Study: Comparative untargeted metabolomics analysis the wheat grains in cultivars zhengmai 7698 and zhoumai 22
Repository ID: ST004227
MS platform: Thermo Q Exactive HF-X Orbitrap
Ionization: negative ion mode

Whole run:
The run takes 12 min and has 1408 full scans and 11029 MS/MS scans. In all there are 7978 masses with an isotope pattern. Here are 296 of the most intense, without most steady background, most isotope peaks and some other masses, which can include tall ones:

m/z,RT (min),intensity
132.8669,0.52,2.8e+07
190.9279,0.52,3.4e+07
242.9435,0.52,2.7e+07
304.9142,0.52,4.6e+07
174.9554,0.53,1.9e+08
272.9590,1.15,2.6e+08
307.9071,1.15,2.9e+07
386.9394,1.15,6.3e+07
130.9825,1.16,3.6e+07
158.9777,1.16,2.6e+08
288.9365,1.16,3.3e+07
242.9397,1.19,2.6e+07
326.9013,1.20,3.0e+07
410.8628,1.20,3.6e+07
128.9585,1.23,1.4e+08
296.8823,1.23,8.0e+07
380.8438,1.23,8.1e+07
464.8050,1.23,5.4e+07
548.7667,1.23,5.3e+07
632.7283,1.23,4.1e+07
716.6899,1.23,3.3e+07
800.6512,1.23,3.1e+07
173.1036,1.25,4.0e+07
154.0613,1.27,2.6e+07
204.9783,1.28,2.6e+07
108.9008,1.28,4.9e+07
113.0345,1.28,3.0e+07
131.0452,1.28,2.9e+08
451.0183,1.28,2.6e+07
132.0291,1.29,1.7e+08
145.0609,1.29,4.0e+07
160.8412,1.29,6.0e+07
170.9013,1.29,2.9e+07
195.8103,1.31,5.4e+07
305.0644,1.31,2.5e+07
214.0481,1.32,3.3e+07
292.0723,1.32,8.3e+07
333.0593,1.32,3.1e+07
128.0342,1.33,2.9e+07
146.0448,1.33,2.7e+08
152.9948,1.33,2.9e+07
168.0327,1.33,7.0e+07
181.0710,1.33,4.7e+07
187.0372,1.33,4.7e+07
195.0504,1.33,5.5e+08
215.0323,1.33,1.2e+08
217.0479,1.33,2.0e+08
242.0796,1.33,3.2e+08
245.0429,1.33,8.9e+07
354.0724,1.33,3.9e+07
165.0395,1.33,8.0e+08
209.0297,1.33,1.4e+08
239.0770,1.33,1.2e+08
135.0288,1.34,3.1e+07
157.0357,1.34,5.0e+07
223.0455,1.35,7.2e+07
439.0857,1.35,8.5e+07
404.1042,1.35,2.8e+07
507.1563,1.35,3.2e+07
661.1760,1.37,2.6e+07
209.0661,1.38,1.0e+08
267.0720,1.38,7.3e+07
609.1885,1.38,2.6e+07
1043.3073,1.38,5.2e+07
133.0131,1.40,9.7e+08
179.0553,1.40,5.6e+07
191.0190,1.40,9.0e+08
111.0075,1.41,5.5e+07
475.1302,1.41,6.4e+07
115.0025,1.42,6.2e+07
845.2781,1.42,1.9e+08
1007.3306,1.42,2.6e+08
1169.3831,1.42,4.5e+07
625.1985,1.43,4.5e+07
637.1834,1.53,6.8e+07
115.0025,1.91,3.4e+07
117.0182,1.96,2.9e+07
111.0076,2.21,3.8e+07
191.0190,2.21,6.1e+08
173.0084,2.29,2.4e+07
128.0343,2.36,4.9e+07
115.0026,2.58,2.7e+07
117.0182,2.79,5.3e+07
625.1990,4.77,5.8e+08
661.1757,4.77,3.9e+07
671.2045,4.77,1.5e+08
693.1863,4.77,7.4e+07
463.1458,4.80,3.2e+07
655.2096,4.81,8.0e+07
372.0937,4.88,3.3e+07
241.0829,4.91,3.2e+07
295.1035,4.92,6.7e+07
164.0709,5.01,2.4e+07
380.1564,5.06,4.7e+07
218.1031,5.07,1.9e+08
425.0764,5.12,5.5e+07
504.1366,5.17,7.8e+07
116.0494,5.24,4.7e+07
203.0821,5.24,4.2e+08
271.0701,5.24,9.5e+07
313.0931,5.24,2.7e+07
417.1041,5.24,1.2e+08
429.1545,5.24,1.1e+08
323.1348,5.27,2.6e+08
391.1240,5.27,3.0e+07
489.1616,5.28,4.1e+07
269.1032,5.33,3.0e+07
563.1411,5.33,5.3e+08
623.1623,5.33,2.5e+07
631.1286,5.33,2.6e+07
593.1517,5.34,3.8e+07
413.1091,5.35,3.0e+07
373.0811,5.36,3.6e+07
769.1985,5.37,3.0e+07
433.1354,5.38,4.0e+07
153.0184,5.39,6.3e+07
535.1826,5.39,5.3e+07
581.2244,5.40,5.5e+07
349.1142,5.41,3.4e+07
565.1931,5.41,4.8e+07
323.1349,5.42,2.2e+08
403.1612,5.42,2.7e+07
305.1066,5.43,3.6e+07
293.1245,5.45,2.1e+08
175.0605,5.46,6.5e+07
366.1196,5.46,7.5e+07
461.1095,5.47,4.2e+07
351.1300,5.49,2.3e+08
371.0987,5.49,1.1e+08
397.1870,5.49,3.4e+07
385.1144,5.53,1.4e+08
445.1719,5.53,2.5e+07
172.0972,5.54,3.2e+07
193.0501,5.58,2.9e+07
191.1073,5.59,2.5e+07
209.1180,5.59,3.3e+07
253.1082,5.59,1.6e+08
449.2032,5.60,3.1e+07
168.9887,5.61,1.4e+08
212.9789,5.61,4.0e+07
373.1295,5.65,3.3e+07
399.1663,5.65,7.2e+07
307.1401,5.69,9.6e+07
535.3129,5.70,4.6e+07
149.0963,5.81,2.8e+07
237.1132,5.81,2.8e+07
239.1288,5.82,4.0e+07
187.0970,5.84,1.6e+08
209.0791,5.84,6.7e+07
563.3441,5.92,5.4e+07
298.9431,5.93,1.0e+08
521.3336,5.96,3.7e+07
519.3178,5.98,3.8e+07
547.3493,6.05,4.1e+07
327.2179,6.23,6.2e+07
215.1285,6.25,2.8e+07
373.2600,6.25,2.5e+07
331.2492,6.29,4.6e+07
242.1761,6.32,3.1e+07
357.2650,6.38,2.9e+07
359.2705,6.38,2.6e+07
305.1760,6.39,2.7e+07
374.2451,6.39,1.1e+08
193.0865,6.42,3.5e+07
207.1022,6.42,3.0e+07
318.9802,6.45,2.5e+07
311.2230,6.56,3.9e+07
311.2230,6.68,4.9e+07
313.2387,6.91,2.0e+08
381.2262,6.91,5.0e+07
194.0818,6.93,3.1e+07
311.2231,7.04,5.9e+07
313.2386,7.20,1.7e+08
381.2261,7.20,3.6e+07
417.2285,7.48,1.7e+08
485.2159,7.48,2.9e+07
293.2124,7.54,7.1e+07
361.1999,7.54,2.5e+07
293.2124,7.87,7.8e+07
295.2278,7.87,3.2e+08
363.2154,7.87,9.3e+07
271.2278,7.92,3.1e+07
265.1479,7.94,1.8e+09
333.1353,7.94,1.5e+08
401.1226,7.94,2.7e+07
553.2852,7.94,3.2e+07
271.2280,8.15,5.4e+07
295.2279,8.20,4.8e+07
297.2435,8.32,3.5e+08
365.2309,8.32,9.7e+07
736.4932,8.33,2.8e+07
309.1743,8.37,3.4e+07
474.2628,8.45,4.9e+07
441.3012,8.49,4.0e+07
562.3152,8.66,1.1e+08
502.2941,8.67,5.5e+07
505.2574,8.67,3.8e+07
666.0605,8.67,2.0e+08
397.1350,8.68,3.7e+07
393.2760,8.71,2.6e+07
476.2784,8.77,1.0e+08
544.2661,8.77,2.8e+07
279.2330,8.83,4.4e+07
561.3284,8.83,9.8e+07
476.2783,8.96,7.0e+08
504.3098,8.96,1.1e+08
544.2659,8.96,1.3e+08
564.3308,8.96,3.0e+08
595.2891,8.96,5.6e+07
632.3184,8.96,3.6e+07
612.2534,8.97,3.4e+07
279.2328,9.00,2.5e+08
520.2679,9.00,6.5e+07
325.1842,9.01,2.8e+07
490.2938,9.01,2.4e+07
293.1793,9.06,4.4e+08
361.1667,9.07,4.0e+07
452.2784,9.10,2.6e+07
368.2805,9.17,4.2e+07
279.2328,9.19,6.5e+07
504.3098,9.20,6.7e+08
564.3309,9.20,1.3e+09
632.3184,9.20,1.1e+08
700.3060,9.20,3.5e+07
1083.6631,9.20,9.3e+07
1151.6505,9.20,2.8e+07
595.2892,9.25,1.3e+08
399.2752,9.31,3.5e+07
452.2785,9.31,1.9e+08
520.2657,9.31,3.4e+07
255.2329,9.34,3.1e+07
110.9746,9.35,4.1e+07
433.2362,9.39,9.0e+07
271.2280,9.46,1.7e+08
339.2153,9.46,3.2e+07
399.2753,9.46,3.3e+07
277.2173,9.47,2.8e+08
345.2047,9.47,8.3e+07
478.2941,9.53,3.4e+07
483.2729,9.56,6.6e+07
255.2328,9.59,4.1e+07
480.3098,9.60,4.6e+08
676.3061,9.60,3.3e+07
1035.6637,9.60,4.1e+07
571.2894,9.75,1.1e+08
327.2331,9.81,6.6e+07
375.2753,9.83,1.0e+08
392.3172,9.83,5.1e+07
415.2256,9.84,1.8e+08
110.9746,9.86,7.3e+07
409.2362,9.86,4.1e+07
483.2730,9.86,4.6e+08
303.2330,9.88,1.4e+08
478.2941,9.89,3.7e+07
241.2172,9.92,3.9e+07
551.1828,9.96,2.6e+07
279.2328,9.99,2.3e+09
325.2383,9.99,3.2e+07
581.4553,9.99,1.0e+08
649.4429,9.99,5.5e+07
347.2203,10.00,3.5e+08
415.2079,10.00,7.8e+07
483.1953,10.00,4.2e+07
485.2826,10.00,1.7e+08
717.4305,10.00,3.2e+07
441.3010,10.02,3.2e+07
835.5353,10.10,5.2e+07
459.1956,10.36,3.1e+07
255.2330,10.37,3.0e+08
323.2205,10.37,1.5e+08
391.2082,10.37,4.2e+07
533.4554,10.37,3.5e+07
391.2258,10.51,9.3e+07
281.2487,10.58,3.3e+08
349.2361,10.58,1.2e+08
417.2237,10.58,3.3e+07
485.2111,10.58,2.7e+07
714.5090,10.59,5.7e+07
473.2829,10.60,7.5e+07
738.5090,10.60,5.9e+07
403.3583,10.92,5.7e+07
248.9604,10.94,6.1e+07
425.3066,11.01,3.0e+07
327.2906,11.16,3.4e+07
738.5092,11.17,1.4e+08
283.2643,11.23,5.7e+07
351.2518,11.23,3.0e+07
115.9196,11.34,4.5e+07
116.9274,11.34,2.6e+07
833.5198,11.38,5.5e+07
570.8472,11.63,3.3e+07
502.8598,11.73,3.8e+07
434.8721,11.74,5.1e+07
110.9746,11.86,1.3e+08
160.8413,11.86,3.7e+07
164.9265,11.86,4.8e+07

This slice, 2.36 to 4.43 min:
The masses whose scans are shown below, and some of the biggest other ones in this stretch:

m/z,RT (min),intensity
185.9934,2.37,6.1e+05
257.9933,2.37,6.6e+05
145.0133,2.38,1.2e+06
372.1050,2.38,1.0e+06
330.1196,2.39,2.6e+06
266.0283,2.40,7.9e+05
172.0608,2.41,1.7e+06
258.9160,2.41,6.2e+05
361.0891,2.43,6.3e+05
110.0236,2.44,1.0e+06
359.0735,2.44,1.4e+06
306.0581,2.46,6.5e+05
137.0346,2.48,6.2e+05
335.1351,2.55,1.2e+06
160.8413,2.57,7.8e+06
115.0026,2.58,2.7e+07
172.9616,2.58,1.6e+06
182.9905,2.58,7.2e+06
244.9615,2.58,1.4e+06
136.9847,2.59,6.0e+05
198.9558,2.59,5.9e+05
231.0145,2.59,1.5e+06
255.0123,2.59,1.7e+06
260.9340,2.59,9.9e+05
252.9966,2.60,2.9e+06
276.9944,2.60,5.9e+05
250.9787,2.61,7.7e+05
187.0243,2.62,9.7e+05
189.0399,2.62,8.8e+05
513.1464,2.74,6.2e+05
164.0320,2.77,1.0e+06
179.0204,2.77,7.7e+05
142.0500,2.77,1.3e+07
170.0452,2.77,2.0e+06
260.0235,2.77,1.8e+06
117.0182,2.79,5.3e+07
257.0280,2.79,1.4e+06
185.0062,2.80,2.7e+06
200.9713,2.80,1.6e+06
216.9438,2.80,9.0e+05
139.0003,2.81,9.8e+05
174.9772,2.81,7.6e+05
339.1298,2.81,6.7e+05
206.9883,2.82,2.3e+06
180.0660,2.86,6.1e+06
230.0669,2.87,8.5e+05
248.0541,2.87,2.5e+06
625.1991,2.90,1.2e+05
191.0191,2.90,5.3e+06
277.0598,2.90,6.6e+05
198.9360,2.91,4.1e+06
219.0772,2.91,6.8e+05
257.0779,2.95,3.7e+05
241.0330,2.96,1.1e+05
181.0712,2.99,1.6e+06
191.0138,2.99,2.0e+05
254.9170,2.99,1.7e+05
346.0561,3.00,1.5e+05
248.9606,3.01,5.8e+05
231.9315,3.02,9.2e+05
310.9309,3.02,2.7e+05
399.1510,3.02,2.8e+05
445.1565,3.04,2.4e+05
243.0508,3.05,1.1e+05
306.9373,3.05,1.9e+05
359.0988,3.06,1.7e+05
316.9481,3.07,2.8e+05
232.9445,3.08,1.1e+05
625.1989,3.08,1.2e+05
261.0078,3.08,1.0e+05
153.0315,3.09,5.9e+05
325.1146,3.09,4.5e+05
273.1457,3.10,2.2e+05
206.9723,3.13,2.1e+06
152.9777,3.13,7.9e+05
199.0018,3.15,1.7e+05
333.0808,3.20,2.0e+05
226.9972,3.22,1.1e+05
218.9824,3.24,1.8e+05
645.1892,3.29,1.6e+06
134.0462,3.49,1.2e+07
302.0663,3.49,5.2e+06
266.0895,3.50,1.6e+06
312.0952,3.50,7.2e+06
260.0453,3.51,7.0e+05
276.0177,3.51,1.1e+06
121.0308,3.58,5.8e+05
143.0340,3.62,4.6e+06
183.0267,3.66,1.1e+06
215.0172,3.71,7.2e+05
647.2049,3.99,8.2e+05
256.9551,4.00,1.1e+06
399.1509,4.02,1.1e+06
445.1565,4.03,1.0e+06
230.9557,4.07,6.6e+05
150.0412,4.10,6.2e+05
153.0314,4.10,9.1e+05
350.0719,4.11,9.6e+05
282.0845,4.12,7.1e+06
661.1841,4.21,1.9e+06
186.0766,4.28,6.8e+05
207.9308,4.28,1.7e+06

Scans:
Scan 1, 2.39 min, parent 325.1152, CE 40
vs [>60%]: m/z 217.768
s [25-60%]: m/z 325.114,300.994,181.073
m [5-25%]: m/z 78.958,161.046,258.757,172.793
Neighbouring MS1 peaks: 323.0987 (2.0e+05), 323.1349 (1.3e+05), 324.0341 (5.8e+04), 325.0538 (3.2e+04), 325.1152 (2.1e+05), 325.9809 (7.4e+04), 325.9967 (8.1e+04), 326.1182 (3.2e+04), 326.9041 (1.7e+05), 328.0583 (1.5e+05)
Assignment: Best ion formula, uncertain: C12H21O10-. This scan alone may not settle the call. Some main peaks are unassigned, so the spectrum may be mixed.

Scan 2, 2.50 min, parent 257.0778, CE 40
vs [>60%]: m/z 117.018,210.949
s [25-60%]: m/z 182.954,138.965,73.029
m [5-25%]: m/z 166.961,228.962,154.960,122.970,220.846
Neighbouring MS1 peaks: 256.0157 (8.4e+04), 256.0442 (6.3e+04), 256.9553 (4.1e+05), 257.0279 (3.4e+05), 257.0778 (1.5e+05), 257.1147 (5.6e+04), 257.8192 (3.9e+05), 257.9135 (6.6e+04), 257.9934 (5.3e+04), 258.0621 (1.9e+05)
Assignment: Likely inorganic or metal-containing ion. This scan alone may not settle the call. The spectrum may be mixed.

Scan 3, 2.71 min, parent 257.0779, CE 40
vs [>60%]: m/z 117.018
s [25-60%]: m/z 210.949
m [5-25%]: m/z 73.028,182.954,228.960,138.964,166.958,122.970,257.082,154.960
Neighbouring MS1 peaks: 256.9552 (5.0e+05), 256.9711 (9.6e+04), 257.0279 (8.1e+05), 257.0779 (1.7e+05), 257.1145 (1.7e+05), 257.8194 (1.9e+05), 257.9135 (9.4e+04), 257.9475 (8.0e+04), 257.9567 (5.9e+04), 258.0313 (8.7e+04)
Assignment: Likely inorganic or metal-containing ion. This scan alone may not settle the call. The spectrum may be mixed.

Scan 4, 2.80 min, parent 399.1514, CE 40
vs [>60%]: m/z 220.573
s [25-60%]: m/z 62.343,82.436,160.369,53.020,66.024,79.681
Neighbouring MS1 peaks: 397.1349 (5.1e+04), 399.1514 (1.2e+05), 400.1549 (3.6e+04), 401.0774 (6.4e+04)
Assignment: Best ion formula, uncertain: C15H27O12-. This scan alone may not settle the call. Some main peaks are unassigned, so the spectrum may be mixed.

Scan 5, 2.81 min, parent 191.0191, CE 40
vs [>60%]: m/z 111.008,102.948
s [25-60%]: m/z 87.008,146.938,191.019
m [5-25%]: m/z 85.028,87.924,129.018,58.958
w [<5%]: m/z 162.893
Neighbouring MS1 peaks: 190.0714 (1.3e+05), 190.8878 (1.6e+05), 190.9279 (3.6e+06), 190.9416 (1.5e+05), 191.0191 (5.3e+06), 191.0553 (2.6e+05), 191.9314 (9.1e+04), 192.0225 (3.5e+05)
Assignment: [M-H]- of C6H8O7, probably Citric acid, O=C(O)CC(O)(CC(=O)O)C(=O)O. Class: Carboxylic acids and derivatives.
Chance of each structure for C6H8O7 [M-H]-:
- 0.76 Citric acid, O=C(O)CC(O)(CC(=O)O)C(=O)O
- 0.24 not listed
Fragment ions:
- 191.019 = C6H7O7- (precursor)
- 129.018 = C5H5O4-
- 111.008 = C5H3O3-
- 87.008 = C3H3O3-
- 85.028 = C4H5O2-

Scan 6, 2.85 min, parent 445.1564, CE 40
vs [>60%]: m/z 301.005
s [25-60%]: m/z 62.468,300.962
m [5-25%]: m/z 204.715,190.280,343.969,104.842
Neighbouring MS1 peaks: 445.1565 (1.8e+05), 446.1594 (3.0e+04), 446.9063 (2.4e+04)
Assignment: Best ion formula, uncertain: C16H29O14-. Another ion of the same compound would help confirm this. Some main peaks are unassigned, so the spectrum may be mixed.

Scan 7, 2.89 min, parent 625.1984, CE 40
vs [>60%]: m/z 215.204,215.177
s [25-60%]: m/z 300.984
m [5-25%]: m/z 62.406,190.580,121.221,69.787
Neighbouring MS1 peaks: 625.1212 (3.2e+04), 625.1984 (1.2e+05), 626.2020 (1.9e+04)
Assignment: Best ion formula, uncertain: C25H37O18-. This scan alone may not settle the call.

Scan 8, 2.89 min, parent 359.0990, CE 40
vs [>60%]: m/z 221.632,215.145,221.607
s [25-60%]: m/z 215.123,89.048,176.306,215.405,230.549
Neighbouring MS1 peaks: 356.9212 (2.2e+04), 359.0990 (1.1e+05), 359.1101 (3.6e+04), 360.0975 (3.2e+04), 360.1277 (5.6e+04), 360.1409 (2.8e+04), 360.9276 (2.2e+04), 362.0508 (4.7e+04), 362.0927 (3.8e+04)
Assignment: Best ion formula, uncertain: C15H19O10-. This scan alone may not settle the call. Some main peaks are unassigned, so the spectrum may be mixed.

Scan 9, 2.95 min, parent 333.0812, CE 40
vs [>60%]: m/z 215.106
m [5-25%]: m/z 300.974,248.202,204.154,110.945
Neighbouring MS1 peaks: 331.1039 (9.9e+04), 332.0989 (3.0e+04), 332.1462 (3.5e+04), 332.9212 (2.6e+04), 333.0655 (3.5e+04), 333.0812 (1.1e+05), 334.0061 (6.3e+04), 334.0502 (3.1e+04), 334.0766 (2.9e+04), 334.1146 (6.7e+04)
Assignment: Ranked ion formulas (unconfirmed): C17H15ClFN2O2-, score 0.18.

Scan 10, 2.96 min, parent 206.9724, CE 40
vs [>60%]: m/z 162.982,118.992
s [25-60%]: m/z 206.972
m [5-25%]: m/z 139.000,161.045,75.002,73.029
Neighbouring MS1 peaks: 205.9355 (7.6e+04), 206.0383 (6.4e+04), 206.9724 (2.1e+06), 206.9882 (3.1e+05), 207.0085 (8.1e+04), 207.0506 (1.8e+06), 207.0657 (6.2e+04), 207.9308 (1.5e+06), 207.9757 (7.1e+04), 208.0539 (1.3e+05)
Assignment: Losses from the precursor: CO2 to 162.982. The spectrum may be mixed.

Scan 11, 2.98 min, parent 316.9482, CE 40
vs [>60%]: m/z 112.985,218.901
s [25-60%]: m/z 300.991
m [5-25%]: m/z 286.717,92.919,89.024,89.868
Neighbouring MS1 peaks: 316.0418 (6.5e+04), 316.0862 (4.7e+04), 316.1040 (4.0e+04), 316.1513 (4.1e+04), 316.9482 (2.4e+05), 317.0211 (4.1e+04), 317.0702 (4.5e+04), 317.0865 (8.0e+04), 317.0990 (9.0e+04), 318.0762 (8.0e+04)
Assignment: Likely inorganic or metal-containing ion. The spectrum may be mixed.

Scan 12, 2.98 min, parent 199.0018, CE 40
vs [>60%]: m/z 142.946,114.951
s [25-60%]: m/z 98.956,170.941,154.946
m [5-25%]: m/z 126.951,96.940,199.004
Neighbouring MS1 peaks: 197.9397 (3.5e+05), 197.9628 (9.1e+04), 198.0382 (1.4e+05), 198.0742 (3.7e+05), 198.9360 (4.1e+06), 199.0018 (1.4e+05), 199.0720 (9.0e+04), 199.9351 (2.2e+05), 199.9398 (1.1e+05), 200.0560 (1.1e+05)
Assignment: Likely inorganic or metal-containing ion. The spectrum may be mixed.

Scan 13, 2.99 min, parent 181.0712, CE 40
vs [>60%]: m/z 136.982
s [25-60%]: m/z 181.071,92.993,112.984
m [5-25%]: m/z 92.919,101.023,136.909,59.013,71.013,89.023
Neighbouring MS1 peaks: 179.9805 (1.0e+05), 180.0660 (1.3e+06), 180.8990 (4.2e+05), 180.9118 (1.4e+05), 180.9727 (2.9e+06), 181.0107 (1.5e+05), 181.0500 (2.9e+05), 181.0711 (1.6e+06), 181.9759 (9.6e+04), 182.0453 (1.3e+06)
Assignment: Best ion formula, uncertain: C6H13O6-. This scan alone may not settle the call. Some main peaks are unassigned, so the spectrum may be mixed. The spectrum may be mixed.

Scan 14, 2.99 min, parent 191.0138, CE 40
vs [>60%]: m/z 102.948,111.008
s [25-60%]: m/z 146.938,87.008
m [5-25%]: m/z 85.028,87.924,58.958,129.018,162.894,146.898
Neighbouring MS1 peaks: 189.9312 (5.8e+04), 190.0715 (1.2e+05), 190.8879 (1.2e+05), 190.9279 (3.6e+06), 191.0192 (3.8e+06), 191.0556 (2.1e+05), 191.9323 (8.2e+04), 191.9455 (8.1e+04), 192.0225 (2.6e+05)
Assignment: Unassigned. The spectrum may be mixed.

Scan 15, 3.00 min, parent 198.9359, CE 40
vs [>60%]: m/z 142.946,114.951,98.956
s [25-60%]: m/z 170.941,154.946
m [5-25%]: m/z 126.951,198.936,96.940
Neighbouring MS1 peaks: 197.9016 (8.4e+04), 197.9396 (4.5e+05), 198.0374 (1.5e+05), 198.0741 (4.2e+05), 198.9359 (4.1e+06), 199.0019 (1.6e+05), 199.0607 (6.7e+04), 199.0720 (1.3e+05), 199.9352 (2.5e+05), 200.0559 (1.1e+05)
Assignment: Likely inorganic or metal-containing ion.

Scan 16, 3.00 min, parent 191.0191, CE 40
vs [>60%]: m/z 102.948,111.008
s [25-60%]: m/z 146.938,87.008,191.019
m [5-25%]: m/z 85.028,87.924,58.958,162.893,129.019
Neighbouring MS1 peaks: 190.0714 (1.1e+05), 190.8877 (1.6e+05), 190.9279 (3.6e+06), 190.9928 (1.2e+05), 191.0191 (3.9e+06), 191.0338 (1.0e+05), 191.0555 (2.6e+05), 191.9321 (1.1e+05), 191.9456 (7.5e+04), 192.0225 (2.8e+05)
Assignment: [M-H]- of C6H8O7, probably Citric acid, O=C(O)CC(O)(CC(=O)O)C(=O)O. The spectrum may be mixed.

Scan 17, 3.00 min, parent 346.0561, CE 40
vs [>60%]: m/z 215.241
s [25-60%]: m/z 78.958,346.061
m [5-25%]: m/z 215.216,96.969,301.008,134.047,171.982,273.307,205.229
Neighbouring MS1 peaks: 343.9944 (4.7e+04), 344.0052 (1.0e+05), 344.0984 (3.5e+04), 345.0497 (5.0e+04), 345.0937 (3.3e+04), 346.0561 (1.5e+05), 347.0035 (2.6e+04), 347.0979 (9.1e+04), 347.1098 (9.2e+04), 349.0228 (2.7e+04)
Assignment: Ion formula C10H13N5O7P-; adduct and structure open.

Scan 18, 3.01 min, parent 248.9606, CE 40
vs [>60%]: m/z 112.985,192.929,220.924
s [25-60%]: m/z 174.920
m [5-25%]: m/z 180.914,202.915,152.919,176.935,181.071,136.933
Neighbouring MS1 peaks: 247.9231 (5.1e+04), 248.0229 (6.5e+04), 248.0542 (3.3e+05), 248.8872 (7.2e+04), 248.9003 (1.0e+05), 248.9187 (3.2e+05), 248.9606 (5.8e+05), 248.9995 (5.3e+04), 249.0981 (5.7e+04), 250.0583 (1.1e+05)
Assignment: Likely inorganic or metal-containing ion. The spectrum may be mixed.

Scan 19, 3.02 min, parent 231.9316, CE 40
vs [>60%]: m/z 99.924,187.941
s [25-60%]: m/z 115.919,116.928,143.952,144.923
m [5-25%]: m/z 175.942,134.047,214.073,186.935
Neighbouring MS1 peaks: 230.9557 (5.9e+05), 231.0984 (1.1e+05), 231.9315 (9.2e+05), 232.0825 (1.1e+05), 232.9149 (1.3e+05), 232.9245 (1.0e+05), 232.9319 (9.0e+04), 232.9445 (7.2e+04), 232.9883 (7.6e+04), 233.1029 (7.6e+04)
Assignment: Likely inorganic or metal-containing ion.

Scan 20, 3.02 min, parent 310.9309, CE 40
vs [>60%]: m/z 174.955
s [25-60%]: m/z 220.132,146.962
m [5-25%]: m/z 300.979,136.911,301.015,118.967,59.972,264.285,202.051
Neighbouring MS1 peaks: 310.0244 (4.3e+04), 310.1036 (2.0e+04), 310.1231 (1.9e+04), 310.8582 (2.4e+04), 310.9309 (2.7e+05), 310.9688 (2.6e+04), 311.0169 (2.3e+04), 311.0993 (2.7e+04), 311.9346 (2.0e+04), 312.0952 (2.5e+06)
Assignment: Likely inorganic or metal-containing ion.

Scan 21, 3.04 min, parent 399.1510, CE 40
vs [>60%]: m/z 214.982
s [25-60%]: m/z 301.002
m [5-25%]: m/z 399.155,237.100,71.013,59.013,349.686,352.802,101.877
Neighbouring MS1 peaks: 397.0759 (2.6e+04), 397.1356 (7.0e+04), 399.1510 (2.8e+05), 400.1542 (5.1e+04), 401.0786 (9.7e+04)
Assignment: Best ion formula, uncertain: C15H27O12-.
Chance of each structure for C15H28O12 [M-H]-:
- 0.14 CC1OC(OC2C(OCC(O)CO)OC(CO)C(O)C2O)C(O)C(O)C1O
- 0.04 CC1OC(OC2C(O)C(CO)OC(OCC(O)CO)C2O)C(O)C(O)C1O
- 0.04 OCCCOCC1(OC2OC(CO)C(O)C(O)C2O)OC(CO)C(O)C1O
- 0.78 not listed
Fragment ions:
- 71.013 = C3H3O2-
- 59.013 = C2H3O2-

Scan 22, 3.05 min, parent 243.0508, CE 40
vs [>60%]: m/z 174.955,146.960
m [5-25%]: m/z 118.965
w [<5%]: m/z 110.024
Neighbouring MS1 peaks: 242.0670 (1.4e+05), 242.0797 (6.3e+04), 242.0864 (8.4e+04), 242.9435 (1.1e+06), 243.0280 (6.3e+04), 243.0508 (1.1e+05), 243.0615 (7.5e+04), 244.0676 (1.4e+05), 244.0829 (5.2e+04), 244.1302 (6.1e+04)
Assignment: Likely inorganic or metal-containing ion. The spectrum may be mixed.

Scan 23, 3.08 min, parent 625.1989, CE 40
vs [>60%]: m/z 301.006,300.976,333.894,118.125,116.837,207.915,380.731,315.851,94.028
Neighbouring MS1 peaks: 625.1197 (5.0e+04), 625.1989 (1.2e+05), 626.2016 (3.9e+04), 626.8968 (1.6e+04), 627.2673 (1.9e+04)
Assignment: Best ion formula, uncertain: C25H37O18-. This scan alone may not settle the call. Some main peaks are unassigned, so the spectrum may be mixed.

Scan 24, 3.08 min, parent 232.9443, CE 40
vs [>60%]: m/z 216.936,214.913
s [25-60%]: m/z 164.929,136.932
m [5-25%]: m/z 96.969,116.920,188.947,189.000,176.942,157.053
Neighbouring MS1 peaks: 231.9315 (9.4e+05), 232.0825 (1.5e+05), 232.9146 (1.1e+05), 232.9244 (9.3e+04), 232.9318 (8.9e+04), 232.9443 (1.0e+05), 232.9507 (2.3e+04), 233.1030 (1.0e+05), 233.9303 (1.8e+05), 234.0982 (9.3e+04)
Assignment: Likely inorganic or metal-containing ion. The spectrum may be mixed.

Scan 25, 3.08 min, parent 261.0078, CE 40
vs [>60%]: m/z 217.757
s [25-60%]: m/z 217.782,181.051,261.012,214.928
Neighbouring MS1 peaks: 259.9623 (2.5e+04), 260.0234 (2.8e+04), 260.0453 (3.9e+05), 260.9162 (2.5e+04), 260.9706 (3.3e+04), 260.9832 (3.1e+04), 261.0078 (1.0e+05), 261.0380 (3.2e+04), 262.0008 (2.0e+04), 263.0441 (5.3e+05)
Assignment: Likely inorganic or metal-containing ion. The spectrum may be mixed.

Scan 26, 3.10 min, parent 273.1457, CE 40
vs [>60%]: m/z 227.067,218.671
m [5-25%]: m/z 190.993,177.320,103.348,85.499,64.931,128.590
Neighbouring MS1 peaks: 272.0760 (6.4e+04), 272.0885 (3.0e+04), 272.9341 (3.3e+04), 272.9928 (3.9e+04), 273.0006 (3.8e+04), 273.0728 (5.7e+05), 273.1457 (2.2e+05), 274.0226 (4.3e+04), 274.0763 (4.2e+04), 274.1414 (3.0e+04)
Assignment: Best ion formula, uncertain: C12H21N2O5-. Some main peaks are unassigned, so the spectrum may be mixed. The spectrum may be mixed.

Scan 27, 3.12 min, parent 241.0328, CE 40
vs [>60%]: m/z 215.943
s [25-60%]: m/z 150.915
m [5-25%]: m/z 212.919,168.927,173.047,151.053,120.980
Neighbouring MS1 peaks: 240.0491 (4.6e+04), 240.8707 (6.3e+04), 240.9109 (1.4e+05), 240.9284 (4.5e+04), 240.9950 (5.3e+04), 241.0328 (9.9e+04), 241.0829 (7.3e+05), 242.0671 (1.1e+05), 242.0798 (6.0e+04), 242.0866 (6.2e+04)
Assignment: Best ion formula, uncertain: C8H10NaO7-. Another ion of the same compound would help confirm this. Some main peaks are unassigned, so the spectrum may be mixed. The spectrum may be mixed.

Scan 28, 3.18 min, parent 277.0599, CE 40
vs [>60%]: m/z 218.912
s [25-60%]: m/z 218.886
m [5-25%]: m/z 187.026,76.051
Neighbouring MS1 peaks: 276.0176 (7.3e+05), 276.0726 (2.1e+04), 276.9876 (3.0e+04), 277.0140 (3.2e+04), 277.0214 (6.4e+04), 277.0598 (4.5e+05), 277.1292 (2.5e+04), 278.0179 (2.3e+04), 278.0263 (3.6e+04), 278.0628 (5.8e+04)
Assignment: Likely inorganic or metal-containing ion.

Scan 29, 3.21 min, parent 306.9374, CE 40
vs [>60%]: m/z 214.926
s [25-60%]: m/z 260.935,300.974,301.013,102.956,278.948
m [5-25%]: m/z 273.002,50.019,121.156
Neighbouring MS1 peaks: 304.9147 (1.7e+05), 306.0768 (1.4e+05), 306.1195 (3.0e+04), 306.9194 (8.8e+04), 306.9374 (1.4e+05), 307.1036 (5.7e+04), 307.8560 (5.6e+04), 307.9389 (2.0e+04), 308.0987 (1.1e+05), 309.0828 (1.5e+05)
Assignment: Likely inorganic or metal-containing ion. The spectrum may be mixed.

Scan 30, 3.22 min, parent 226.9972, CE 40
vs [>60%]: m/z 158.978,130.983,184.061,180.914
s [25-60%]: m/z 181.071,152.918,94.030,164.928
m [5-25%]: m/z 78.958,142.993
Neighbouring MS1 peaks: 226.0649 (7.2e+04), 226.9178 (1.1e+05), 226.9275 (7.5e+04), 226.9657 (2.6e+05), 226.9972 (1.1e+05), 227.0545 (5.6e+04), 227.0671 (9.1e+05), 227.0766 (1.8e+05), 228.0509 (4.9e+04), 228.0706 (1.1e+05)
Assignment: Likely inorganic or metal-containing ion. The spectrum may be mixed.

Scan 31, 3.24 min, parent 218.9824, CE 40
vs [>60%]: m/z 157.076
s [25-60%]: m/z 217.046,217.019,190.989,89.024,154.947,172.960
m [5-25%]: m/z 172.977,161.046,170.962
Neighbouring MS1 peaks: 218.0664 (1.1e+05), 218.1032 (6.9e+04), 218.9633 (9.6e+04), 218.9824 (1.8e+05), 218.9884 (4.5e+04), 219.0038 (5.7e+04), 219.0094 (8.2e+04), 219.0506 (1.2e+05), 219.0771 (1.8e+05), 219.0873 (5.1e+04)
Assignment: Unknown. The spectrum may be mixed.

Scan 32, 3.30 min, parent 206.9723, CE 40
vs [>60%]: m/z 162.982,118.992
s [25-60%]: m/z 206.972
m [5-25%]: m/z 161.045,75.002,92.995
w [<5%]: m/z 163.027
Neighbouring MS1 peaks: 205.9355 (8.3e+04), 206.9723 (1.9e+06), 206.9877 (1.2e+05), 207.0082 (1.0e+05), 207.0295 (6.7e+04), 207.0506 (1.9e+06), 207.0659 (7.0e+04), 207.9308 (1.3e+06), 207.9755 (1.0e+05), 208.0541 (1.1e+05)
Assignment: Losses from the precursor: CO2 to 162.982. The spectrum may be mixed.

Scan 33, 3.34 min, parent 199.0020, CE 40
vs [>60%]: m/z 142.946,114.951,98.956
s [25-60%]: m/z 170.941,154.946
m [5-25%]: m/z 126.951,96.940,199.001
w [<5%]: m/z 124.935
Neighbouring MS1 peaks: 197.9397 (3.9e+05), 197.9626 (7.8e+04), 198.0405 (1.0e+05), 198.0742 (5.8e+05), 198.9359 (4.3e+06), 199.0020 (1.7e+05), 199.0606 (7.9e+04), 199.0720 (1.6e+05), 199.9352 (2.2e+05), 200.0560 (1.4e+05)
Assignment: Likely inorganic or metal-containing ion. The spectrum may be mixed.

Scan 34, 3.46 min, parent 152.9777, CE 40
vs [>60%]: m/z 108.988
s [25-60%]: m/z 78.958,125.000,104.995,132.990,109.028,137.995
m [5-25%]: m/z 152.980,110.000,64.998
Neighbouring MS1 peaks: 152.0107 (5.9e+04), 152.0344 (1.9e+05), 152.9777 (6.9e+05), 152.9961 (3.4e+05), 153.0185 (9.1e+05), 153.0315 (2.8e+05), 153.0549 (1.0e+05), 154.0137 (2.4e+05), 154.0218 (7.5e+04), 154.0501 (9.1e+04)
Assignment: Losses from the precursor: CO2 to 108.988. The spectrum may be mixed.

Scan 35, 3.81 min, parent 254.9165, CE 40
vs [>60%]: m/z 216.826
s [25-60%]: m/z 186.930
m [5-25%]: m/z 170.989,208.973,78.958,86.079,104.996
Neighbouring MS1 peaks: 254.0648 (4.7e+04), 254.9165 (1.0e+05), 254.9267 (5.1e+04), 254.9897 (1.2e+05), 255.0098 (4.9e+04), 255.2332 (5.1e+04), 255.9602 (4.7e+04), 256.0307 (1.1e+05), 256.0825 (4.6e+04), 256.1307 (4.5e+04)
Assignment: Likely inorganic or metal-containing ion. The spectrum may be mixed.

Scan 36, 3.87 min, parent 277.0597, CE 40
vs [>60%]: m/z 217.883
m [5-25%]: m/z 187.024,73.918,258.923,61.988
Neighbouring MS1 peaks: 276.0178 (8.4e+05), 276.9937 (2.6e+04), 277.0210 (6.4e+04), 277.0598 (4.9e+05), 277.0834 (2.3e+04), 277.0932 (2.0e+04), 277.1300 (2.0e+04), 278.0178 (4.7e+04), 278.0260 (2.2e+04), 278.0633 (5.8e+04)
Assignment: Likely inorganic or metal-containing ion.

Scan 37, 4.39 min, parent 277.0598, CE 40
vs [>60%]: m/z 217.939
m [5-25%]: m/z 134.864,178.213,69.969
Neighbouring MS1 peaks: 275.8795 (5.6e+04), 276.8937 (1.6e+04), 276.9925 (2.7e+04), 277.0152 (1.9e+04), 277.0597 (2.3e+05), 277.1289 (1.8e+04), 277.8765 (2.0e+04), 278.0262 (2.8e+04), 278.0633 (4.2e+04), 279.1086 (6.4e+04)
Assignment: Best ion formula, uncertain: C10H14ClN2O5-. Some main peaks are unassigned, so the spectrum may be mixed.

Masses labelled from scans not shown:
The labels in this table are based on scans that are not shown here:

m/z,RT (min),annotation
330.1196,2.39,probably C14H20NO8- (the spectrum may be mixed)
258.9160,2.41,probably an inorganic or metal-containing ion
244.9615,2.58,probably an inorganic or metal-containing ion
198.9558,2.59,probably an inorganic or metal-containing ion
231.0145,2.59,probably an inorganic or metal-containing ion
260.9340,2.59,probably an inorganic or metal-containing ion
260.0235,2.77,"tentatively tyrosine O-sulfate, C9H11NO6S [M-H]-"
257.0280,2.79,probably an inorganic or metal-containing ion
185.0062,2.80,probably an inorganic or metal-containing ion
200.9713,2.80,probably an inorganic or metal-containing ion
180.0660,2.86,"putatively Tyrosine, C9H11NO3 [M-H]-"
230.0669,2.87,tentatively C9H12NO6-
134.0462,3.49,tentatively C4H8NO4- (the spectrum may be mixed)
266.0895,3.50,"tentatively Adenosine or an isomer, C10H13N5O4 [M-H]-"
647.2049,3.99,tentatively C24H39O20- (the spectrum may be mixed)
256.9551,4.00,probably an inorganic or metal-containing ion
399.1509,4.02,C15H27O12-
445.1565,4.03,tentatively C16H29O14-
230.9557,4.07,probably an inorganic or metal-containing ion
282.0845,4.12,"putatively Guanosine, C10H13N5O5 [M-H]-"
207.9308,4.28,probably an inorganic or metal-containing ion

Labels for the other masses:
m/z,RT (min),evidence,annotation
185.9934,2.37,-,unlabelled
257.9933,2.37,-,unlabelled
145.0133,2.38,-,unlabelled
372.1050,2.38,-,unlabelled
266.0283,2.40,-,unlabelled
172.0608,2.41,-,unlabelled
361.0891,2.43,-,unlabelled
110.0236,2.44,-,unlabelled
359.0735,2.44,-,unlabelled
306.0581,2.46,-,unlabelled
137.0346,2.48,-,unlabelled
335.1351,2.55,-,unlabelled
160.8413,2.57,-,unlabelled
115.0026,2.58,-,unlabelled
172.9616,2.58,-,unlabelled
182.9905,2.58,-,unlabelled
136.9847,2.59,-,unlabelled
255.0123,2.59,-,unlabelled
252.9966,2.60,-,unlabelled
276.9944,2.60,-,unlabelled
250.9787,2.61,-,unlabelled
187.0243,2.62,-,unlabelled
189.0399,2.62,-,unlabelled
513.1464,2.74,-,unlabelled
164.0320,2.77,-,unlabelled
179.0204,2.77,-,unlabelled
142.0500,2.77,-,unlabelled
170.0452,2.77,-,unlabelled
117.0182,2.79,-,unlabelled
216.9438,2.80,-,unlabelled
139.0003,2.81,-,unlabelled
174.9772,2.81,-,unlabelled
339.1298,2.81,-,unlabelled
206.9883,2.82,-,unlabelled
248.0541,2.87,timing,probably [M-H+HCOONa]- of the molecule that gives 180.0660 (putatively Tyrosine)
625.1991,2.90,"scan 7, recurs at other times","tentatively C25H37O18- (perhaps background, or a peak's tail)"
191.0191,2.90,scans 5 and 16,"likely Citric acid, C6H8O7 [M-H]-"
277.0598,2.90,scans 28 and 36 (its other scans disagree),probably an inorganic or metal-containing ion
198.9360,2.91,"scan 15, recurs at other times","probably an inorganic or metal-containing ion (perhaps background, or a peak's tail)"
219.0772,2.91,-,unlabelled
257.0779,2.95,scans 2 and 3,probably an inorganic or metal-containing ion
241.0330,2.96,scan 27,tentatively C8H10NaO7- (the spectrum may be mixed)
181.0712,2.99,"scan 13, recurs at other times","tentatively C6H13O6- (the spectrum may be mixed) (perhaps background, or a peak's tail)"
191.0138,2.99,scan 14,unlabelled
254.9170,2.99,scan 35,probably an inorganic or metal-containing ion
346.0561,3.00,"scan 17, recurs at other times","probably C10H13N5O7P- (perhaps background, or a peak's tail)"
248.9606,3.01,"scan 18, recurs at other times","probably an inorganic or metal-containing ion (perhaps background, or a peak's tail)"
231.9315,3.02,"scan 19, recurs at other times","probably an inorganic or metal-containing ion (perhaps background, or a peak's tail)"
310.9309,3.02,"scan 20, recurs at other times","probably an inorganic or metal-containing ion (perhaps background, or a peak's tail)"
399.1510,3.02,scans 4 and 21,tentatively C15H27O12- (the spectrum may be mixed)
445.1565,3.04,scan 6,tentatively C16H29O14- (the spectrum may be mixed)
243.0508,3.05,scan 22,probably an inorganic or metal-containing ion
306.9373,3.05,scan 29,probably an inorganic or metal-containing ion
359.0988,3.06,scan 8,tentatively C15H19O10- (the spectrum may be mixed)
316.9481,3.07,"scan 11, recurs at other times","probably an inorganic or metal-containing ion (perhaps background, or a peak's tail)"
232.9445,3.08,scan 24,probably an inorganic or metal-containing ion
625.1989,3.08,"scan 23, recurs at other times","tentatively C25H37O18- (the spectrum may be mixed) (perhaps background, or a peak's tail)"
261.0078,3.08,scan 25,probably an inorganic or metal-containing ion
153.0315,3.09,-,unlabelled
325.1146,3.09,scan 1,tentatively C12H21O10- (the spectrum may be mixed)
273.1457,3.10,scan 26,tentatively C12H21N2O5- (the spectrum may be mixed)
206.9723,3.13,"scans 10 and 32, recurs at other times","unlabelled (perhaps background, or a peak's tail)"
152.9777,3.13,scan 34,unlabelled
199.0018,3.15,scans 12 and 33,probably an inorganic or metal-containing ion
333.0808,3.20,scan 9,unlabelled
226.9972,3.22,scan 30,probably an inorganic or metal-containing ion
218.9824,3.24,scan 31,unlabelled
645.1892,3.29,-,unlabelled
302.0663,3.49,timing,probably [M+Cl]- of the molecule that gives 266.0895 (tentatively Adenosine or an isomer)
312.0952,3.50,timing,probably [M+HCOO]- of the molecule that gives 266.0895 (tentatively Adenosine or an isomer)
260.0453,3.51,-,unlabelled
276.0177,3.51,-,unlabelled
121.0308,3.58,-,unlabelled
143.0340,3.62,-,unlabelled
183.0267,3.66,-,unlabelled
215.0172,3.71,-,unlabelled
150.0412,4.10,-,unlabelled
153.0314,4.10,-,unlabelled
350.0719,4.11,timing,probably [M-H+HCOONa]- of the molecule that gives 282.0845 (putatively Guanosine)
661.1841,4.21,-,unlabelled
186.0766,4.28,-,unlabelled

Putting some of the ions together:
- At 2.86 min, 2 masses probably come from one molecule, putatively Tyrosine (C9H11NO3): 180.0660 [M-H]- and 248.0541 [M-H+HCOONa]-.
- At 3.50 min, 3 masses probably come from one molecule, tentatively Adenosine or an isomer (C10H13N5O4): 266.0895 [M-H]-, 312.0952 [M+HCOO]- and 302.0663 [M+Cl]-.
- At 4.12 min, 2 masses probably come from one molecule, putatively Guanosine (C10H13N5O5): 282.0845 [M-H]- and 350.0719 [M-H+HCOONa]-.